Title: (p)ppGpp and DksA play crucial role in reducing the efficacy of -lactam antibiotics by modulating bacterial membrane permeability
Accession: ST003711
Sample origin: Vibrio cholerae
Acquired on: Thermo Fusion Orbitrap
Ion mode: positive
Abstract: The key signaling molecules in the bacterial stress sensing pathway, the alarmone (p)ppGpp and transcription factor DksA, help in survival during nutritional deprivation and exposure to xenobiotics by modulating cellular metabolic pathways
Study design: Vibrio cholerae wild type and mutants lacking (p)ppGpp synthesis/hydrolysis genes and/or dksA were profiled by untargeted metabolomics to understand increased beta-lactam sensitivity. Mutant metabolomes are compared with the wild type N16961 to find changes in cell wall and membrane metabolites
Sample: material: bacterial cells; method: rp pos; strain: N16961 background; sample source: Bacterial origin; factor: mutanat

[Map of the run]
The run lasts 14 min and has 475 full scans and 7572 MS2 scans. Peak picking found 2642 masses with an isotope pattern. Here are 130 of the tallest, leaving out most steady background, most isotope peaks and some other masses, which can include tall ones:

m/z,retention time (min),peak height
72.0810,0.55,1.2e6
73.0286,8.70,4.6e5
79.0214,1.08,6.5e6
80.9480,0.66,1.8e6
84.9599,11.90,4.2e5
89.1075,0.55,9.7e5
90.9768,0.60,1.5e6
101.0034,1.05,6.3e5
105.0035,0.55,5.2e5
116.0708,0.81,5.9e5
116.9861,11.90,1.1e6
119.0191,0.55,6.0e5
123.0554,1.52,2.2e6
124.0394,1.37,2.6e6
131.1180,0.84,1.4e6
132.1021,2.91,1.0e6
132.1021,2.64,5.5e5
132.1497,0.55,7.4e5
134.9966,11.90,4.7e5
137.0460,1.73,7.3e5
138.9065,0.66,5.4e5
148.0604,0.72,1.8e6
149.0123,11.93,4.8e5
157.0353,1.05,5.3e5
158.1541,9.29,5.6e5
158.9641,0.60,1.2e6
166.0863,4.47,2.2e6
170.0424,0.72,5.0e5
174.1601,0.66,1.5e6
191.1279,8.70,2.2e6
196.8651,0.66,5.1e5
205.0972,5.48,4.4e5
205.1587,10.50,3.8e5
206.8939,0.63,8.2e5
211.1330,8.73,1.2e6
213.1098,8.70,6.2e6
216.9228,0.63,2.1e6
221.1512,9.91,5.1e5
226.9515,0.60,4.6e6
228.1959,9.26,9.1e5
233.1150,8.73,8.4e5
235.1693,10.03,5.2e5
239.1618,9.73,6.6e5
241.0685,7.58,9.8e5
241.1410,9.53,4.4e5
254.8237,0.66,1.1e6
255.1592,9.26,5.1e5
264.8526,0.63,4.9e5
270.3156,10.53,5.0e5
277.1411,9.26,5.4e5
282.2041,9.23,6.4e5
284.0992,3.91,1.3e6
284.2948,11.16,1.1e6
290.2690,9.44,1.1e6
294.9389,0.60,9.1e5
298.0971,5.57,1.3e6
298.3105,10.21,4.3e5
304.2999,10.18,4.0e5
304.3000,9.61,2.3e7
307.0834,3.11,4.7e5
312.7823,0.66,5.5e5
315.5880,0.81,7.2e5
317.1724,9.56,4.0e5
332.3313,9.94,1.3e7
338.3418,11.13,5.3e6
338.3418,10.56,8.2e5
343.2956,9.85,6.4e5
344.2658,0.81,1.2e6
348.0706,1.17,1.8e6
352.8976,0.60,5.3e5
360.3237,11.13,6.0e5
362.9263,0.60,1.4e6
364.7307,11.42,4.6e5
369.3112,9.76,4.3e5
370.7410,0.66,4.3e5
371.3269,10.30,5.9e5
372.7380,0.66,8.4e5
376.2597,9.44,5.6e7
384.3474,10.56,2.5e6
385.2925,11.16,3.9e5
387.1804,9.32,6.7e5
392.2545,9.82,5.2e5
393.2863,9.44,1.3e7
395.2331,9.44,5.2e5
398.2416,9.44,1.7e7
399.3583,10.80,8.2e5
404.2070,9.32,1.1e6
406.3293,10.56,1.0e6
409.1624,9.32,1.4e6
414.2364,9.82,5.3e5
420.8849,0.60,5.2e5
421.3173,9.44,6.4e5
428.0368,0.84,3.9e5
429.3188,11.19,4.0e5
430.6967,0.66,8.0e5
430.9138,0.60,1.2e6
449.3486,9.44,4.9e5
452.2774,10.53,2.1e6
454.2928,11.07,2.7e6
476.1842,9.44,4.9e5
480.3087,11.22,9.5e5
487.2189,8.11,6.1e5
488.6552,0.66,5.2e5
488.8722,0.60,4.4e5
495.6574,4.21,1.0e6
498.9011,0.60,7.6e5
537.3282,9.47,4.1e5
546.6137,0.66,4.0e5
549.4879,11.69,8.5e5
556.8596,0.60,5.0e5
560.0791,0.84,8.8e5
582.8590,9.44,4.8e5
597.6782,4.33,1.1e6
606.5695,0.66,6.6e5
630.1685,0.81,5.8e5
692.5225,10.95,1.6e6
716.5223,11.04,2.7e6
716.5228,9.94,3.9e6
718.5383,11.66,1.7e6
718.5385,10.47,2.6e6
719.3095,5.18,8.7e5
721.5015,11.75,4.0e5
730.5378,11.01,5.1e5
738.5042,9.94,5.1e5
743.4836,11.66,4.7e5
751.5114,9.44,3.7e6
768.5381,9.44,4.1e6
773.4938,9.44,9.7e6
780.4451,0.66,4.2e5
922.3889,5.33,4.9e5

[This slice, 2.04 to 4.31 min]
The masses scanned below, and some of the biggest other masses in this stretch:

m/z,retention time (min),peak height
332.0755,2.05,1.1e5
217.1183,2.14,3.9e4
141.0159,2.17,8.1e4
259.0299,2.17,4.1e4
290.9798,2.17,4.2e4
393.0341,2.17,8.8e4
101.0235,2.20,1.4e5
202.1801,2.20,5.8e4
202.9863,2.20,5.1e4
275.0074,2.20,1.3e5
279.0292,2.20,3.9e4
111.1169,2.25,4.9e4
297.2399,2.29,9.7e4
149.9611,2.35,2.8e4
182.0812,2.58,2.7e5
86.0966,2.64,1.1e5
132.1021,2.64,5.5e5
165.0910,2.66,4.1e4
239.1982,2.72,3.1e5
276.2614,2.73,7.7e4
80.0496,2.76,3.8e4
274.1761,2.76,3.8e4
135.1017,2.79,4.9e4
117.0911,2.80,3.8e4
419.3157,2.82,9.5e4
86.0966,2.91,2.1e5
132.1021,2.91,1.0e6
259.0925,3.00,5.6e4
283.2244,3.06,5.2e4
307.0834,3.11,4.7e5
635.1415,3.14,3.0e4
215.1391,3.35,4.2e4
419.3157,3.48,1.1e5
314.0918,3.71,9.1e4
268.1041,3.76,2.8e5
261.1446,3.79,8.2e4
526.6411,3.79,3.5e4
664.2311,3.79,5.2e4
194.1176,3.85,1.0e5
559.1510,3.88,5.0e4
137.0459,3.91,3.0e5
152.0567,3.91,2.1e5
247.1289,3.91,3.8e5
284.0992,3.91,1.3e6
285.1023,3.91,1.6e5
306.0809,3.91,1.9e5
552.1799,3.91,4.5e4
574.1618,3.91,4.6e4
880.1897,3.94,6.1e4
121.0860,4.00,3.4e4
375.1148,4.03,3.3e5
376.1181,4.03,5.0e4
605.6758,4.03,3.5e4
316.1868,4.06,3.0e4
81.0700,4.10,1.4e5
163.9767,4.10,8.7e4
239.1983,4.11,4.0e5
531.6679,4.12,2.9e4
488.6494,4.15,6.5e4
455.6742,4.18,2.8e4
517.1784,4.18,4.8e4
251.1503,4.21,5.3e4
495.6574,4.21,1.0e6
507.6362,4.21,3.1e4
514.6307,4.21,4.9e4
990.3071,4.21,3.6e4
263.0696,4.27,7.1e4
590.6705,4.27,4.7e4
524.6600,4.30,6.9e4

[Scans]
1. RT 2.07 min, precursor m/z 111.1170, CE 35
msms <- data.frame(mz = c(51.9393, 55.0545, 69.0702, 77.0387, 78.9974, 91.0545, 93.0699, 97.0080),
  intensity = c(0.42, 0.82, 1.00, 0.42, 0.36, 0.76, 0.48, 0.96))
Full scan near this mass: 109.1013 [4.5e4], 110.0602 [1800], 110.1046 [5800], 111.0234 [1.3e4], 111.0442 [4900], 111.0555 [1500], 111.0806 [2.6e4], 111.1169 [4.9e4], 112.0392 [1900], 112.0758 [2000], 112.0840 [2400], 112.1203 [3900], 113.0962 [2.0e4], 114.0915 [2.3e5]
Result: Mass differences fit C3H6 to 69.0702, C4H8 to 55.0545. Assigned product ions: 69.0702 C5H9+, 55.0545 C4H7+. Ion formula C8H15+; adduct and structure open.

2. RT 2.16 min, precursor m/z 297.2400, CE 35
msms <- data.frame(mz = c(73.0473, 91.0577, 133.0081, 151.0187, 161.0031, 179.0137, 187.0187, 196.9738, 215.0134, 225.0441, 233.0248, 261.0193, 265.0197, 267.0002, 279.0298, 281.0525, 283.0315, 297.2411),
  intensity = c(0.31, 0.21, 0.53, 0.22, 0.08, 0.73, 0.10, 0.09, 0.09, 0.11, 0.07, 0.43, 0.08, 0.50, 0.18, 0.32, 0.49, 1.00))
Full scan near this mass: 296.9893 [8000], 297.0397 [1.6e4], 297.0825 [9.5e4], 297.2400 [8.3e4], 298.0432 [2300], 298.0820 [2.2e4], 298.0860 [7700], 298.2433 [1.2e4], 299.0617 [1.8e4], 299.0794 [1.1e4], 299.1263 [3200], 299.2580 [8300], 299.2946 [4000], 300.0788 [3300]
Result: Reads as siloxane background ion. A better scan would help confirm this. Estimated probability 0.93. The spectrum may be mixed.

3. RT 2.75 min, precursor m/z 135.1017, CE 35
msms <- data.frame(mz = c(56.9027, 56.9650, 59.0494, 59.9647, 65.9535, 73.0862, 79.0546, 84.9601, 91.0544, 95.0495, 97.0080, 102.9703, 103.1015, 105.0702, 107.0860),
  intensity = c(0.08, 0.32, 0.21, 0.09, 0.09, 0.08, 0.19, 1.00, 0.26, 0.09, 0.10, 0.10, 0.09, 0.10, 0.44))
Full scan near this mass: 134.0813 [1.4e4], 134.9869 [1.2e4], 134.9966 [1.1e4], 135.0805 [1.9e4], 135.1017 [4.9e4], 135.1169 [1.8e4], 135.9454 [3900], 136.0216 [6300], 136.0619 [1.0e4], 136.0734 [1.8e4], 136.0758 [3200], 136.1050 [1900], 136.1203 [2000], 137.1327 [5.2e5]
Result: Ion formula probably C6H15O3+. Much of the strong signal is not assigned to this ion. The spectrum may be mixed.

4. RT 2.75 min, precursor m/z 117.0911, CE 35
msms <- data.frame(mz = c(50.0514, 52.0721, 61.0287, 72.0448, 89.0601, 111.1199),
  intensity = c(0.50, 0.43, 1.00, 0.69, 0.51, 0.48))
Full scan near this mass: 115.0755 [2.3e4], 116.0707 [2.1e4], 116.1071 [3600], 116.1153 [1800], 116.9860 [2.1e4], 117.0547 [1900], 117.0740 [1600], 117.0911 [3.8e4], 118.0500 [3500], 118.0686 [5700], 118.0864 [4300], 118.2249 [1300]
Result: Mass differences fit C2H4 to 89.0601, C4H8 to 61.0287. Assigned product ions: 89.0601 C4H9O2+, 61.0287 C2H5O2+. Ion C6H13O2+, likely [M+H]+ of C6H12O2; structure open. Much of the strong signal is not assigned to this ion.

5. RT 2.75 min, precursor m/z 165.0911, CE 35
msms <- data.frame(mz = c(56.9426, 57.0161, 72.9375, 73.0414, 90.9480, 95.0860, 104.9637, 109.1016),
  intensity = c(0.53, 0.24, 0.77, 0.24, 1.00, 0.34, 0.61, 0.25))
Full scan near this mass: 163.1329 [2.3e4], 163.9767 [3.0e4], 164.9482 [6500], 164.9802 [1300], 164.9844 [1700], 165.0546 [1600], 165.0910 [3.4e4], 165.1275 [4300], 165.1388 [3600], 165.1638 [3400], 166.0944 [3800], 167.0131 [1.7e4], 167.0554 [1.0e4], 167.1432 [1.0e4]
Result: Assigned product ions: 109.1016 C8H13+, 95.0860 C7H11+. Ion formula probably C10H13O2+. Much of the strong signal is not assigned to this ion.

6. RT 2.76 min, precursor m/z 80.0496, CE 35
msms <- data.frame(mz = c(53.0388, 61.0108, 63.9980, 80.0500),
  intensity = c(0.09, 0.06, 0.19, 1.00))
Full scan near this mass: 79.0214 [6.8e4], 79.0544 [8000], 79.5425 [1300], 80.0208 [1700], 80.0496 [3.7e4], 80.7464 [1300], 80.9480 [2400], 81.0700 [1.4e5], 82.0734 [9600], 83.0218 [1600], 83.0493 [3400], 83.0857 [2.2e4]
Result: Mass differences fit HCN to 53.0388. Ion formula probably C5H6N+.

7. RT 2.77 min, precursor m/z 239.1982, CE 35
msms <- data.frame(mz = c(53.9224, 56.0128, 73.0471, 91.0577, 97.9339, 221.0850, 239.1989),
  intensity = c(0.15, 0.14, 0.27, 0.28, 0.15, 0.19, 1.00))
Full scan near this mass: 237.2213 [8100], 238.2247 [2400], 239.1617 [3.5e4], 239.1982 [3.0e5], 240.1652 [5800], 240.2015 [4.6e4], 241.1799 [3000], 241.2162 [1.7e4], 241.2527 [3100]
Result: Reads as siloxane background ion. Estimated probability 0.95.

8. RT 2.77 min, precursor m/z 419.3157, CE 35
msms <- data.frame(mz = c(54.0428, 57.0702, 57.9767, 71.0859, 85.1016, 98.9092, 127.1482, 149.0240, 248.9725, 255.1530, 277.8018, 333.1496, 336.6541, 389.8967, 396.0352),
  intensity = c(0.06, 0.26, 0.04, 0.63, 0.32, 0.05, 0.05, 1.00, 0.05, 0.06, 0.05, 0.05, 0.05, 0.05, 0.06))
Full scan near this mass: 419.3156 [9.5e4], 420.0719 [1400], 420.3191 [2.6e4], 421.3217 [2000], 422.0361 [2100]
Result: Tentative formulas, best first: C26H43O4+ 0.85. The first would be C26H42O4 as [M+H]+. Under C26H43O4+: fragment formulas: 149.0240 C8H5O3+, 71.0859 C5H11+. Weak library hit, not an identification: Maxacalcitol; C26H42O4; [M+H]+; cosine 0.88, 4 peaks.

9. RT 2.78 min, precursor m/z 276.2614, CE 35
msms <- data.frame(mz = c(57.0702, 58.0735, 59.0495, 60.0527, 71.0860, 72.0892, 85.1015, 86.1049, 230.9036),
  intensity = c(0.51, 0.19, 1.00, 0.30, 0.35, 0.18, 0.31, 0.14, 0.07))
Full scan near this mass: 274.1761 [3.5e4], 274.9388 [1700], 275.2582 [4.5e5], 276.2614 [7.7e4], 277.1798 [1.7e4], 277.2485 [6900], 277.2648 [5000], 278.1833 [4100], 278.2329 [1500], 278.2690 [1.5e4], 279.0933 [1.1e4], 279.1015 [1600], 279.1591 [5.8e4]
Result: Ion C16H35O3+, likely [M+H]+ of C16H34O3; structure open. The selected precursor is its M+1 isotope peak. Estimated probability 0.92.

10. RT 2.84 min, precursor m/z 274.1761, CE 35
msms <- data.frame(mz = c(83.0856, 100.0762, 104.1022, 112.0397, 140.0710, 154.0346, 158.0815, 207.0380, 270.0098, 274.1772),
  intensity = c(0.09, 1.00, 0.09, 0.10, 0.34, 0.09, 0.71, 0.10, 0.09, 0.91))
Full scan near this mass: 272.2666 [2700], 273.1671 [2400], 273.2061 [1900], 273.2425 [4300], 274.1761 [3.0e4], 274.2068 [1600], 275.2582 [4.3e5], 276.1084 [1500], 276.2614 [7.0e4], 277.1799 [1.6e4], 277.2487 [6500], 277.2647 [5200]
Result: Peaks explained: 158.0815 C7H12NO3+, 140.0710 C7H10NO2+, 112.0397 C5H6NO2+, 100.0762 C5H10NO+, 83.0856 C6H11+. Ion C12H24N3O4+, likely [M+H]+ of C12H23N3O4; structure open. Estimated probability 0.95. Class: Fatty Acyls.
Candidates for C12H23N3O4 [M+H]+, with the chance of each: CC(=O)NCCCNCCCNC(=O)CCC(=O)O (in silico) 0.20; not listed 0.80

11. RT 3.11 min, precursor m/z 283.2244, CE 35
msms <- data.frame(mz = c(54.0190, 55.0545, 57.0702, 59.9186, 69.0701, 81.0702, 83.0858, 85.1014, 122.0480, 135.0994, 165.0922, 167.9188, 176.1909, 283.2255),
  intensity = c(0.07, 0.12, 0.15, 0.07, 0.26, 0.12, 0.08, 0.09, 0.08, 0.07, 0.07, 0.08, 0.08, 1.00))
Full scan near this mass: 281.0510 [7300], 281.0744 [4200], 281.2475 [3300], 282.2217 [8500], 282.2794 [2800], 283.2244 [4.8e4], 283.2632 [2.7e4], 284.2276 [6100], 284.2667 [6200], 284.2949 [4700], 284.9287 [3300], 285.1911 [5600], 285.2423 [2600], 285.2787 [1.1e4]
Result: Ion C15H32NaO3+, likely [M+Na]+ of C15H32O3; structure open. Estimated probability 0.90. Class: Organooxygen compounds. Another ion of the same compound would help confirm this.

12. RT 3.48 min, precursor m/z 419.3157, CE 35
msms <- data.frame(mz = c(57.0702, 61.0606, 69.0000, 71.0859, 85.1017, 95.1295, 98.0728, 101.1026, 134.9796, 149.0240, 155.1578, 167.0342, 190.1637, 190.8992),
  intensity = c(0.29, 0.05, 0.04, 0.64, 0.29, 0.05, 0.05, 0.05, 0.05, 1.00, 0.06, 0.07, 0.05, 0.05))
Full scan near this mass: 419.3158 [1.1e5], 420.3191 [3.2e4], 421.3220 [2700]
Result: Fragments: 167.0342 C8H7O4+, 149.0240 C8H5O3+, 85.1017 C6H13+, 71.0859 C5H11+, 57.0702 C4H9+. Formula C26H42O4 ([M+H]+), rings plus double bonds: 6. No structure assigned.

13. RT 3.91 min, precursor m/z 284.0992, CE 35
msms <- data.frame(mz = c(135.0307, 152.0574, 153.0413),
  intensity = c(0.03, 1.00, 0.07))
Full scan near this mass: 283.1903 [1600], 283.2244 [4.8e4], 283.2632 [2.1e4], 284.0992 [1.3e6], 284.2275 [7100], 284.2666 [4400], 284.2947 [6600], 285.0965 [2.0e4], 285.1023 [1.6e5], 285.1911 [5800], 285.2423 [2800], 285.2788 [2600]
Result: Assigned product ions: 153.0413 C5H5N4O2+, 152.0574 C5H6N5O+. Ion C10H14N5O5+, likely [M+H]+ of C10H13N5O5; structure open. Estimated probability 1.00. Class: Purine nucleosides.
Candidates for C10H13N5O5 [M+H]+, with the chance of each: Guanosine, Nc1nc2c(ncn2C2OC(CO)C(O)C2O)c(=O)[nH]1 0.43; not listed 0.57

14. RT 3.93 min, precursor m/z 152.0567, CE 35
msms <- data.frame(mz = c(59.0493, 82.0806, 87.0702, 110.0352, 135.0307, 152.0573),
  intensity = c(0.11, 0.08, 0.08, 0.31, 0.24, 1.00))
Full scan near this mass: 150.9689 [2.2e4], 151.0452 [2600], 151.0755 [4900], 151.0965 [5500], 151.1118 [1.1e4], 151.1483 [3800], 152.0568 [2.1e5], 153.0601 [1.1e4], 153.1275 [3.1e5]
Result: Appears at about the same time as scan 13, which has this ion among its fragments, so it may be a piece broken off in the ion source. From this scan alone: Peaks explained: 135.0307 C5H3N4O+, 110.0352 C4H4N3O+. Ion formula C5H6N5O+; adduct and structure open. Estimated probability 1.00.

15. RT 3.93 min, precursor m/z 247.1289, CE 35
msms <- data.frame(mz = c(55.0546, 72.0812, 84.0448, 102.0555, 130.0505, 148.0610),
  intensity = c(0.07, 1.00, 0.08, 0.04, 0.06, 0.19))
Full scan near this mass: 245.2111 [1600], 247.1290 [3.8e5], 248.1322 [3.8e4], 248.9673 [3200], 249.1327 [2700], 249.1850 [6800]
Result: Diagnostic: 72.0812 valine immonium. Putatively Val-Glu (C10H18N2O5, [M+H]+): CC(C)C(N)C(=O)NC(CCC(=O)O)C(=O)O. Compound class: Organic acids and derivatives > Carboxylic acids and derivatives.

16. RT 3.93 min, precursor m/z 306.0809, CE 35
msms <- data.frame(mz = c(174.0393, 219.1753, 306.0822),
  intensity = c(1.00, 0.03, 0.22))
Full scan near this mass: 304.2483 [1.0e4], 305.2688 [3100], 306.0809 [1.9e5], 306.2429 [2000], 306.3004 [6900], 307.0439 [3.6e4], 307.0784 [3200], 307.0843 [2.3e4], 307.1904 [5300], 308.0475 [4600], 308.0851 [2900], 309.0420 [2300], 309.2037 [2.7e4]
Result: Elutes with scan 13, and the two masses fit one molecule, C10H13N5O5, as [M+H]+ there and [M+Na]+ here. Mass differences fit C5H8O4 to 174.0393. Tentatively Guanosine, Nc1nc2c(ncn2C2OC(CO)C(O)C2O)c(=O)[nH]1 (C10H13N5O5, [M+Na]+). Estimated probability 0.56.
Candidates for C10H13N5O5 [M+Na]+, with the chance of each: Guanosine, Nc1nc2c(ncn2C2OC(CO)C(O)C2O)c(=O)[nH]1 0.56; not listed 0.44

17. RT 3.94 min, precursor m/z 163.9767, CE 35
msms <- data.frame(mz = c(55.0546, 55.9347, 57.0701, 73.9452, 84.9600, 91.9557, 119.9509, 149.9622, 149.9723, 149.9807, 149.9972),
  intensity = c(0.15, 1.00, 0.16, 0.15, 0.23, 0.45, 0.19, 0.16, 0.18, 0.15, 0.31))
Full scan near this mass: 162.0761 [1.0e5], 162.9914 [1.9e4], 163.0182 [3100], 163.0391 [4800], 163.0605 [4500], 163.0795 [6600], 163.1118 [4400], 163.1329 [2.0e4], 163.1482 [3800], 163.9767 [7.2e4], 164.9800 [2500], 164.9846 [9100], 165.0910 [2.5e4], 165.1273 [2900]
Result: Reads as inorganic or metal-containing ion. Estimated probability 0.80.

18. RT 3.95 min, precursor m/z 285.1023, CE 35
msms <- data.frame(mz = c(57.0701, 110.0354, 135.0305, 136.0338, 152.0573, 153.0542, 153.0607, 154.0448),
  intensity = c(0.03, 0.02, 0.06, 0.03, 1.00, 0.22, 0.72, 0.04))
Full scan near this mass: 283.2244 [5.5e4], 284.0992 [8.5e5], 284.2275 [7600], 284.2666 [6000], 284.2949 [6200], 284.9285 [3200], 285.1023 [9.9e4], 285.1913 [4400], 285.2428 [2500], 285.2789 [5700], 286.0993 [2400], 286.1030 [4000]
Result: Mass differences fit C5H8O4 to 153.0607. Ion C10H14N5O5+, likely [M+H]+ of C10H13N5O5; structure open. Estimated probability 0.93. Class: Purine nucleosides. The selected precursor is its M+1 isotope peak.

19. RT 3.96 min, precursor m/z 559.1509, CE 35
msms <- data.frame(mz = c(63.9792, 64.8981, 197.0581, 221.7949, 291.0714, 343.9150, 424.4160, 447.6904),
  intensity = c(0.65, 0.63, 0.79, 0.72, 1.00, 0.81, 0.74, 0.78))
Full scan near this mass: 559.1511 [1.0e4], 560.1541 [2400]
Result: Ion formula C20H24N8NaO10+; adduct and structure open. A better scan would help confirm this. Much of the strong signal is not assigned to this ion.

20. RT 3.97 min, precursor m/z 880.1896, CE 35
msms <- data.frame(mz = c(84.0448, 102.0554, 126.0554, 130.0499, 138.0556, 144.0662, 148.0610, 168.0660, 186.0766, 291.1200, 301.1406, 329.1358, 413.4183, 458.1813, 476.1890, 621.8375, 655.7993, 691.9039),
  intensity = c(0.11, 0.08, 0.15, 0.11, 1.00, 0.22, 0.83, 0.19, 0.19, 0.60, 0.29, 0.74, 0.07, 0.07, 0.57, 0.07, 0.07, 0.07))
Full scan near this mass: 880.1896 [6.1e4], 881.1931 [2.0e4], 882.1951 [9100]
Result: Fragments: 301.1406 C13H21N2O6+, 291.1200 C11H19N2O7+, 148.0610 C5H10NO4+, 144.0662 C6H10NO3+, 126.0554 C6H8NO2+, 84.0448 C4H6NO+. [M+H]+ of C28H43N5O23P2; a weak lead is UDP-N-acetylmuramoyl-alanyl-glutamate, CC(=O)NC1C(OP(=O)(O)OP(=O)(O)OCC2OC(n3ccc(=O)[nH]c3=O)C(O)C2O)OC(CO)C(O)C1OC(C)C(=O)NC(C)C(=O)NC(CCC(=O)O)C(=O)O or something close to it. Estimated probability 0.52. Class: Saccharolipids.

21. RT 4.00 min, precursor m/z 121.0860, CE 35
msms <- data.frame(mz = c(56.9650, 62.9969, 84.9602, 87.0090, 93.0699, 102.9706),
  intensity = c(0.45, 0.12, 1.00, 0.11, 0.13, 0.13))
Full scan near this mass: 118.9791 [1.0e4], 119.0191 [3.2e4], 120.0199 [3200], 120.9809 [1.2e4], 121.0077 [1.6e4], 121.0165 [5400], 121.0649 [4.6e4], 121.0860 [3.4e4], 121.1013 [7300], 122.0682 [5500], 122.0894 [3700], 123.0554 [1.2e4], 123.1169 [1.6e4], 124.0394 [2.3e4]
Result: Ion formula probably C5H13O3+. Another ion of the same compound would help confirm this. Much of the strong signal is not assigned to this ion. The spectrum may be mixed.

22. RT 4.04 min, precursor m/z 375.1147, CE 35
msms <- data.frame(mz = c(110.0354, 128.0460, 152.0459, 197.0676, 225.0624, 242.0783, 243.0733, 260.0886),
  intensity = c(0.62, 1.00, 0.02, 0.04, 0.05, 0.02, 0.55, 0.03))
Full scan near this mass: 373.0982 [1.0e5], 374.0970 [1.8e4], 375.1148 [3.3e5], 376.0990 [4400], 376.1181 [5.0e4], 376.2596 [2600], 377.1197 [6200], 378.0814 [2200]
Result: Mass differences fit C5H8O4 to 243.0733. Fragments: 243.0733 C8H11N4O5+, 128.0460 C4H6N3O2+, 110.0354 C4H4N3O+. [M+H]+ of C13H18N4O9, probably Nc1c(C(=O)NC(CC(=O)O)C(=O)O)ncn1C1OC(CO)C(O)C1O. Estimated probability 0.74. Class: Purine nucleosides.
Candidates for C13H18N4O9 [M+H]+, with the chance of each: Nc1c(C(=O)NC(CC(=O)O)C(=O)O)ncn1C1OC(CO)C(O)C1O 0.74; not listed 0.26

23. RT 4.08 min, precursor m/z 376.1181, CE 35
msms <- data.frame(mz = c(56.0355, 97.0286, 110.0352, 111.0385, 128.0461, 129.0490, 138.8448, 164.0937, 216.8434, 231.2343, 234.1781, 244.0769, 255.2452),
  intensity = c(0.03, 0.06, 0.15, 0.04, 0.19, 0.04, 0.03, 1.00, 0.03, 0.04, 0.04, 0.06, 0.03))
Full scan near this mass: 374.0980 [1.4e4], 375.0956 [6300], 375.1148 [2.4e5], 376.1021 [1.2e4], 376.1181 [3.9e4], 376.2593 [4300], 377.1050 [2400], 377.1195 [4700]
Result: Ion formula C13H19N4O9+; adduct and structure open. The selected precursor is its M+1 isotope peak.

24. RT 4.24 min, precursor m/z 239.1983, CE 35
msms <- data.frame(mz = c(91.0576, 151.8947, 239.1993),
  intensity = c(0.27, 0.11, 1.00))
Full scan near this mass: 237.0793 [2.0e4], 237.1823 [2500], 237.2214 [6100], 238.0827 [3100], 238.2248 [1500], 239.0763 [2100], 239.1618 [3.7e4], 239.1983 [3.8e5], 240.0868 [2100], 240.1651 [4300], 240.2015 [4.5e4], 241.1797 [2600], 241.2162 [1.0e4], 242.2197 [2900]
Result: Reads as siloxane background ion. A better scan would help confirm this. Estimated probability 0.93.

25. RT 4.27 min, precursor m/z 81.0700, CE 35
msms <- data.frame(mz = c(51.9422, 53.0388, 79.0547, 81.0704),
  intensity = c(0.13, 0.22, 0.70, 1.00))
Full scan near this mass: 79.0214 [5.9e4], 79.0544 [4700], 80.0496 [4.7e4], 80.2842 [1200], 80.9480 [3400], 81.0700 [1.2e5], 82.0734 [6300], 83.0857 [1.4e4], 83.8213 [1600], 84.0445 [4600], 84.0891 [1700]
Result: Mass differences fit C2H4 to 53.0388. Ion formula C6H9+; adduct and structure open. May be an in-source fragment.

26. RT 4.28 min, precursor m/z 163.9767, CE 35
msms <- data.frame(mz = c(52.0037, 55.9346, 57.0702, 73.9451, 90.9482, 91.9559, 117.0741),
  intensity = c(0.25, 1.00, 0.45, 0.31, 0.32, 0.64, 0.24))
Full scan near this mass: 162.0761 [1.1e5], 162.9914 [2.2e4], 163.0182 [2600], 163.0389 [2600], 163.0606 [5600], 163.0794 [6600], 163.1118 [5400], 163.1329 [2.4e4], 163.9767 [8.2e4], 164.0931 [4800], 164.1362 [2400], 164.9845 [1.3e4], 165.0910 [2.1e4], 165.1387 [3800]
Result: Reads as inorganic or metal-containing ion. Estimated probability 0.80.

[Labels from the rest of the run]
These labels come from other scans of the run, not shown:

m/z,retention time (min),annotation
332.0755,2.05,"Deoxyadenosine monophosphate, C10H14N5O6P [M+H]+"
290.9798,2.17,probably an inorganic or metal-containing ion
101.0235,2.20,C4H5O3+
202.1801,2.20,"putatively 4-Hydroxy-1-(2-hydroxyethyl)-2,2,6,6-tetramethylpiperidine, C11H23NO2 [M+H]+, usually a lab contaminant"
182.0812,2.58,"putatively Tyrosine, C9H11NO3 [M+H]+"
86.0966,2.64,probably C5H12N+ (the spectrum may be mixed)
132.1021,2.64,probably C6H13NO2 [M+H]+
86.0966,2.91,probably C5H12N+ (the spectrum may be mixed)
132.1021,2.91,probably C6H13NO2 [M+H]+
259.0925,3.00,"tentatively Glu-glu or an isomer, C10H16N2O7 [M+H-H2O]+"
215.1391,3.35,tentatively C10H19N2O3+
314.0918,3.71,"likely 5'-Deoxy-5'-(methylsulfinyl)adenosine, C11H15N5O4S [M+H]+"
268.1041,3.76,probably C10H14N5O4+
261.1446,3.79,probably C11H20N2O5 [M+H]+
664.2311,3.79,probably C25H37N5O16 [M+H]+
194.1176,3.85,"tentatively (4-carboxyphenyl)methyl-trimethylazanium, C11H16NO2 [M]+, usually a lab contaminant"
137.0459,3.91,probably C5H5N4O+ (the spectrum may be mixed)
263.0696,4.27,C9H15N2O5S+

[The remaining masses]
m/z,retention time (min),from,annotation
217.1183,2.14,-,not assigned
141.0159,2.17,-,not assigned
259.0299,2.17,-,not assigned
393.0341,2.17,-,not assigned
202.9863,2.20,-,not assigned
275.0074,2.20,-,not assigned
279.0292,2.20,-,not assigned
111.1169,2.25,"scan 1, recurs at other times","probably C8H15+ (perhaps background, or a peak's tail)"
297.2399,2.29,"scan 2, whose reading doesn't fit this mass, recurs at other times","not assigned (perhaps background, or a peak's tail)"
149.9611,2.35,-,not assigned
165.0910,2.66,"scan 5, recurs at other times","tentatively C10H13O2+ (the spectrum may be mixed) (perhaps background, or a peak's tail)"
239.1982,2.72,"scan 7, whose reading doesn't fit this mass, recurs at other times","not assigned (perhaps background, or a peak's tail)"
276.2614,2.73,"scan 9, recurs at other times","perhaps an isotope peak of C16H35O3+ (perhaps background, or a peak's tail)"
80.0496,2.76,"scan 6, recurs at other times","tentatively C5H6N+ (perhaps background, or a peak's tail)"
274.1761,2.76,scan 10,probably C12H23N3O4 [M+H]+
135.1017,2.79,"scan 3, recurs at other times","tentatively C6H15O3+ (the spectrum may be mixed) (perhaps background, or a peak's tail)"
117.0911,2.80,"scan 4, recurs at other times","probably C6H12O2 [M+H]+ (the spectrum may be mixed) (perhaps background, or a peak's tail)"
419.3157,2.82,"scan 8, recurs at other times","not assigned (perhaps background, or a peak's tail)"
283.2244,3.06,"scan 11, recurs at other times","probably C15H32O3 [M+Na]+ (perhaps background, or a peak's tail)"
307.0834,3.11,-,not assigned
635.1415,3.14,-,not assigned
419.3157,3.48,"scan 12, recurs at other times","probably C26H42O4 [M+H]+ (perhaps background, or a peak's tail)"
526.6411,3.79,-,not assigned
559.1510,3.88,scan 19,probably C20H24N8NaO10+ (the spectrum may be mixed)
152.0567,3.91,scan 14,C5H6N5O+
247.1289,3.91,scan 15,"putatively Val-Glu, C10H18N2O5 [M+H]+"
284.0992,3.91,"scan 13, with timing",probably [M+H]+ of the molecule that gives 306.0809 (tentatively Guanosine)
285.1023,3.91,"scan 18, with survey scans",probably an isotope peak of 284.0992
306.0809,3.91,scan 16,"tentatively Guanosine, C10H13N5O5 [M+Na]+"
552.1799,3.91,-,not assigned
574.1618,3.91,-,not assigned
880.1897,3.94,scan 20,"tentatively UDP-N-acetylmuramoyl-alanyl-glutamate or an isomer, C28H43N5O23P2 [M+H]+"
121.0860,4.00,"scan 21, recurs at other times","tentatively C5H13O3+ (the spectrum may be mixed) (perhaps background, or a peak's tail)"
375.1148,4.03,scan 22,"likely Nc1c(C(=O)NC(CC(=O)O)C(=O)O)ncn1C1OC(CO)C(O)C1O, C13H18N4O9 [M+H]+"
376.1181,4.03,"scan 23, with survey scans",probably an isotope peak of 375.1148
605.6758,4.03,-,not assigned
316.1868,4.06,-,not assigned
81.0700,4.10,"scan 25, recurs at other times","probably C6H9+ (perhaps background, or a peak's tail)"
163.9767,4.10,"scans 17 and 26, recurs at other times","probably an inorganic or metal-containing ion (perhaps background, or a peak's tail)"
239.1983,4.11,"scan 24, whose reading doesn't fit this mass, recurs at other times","not assigned (perhaps background, or a peak's tail)"
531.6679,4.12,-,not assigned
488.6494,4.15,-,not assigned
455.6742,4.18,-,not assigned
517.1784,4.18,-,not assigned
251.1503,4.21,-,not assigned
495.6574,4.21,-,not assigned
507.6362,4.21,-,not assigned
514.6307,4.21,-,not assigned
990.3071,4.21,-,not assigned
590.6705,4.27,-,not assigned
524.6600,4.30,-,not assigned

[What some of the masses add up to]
- At 3.91 min, 2 masses probably come from one molecule, tentatively Guanosine (C10H13N5O5): 306.0809 [M+Na]+ and 284.0992 [M+H]+.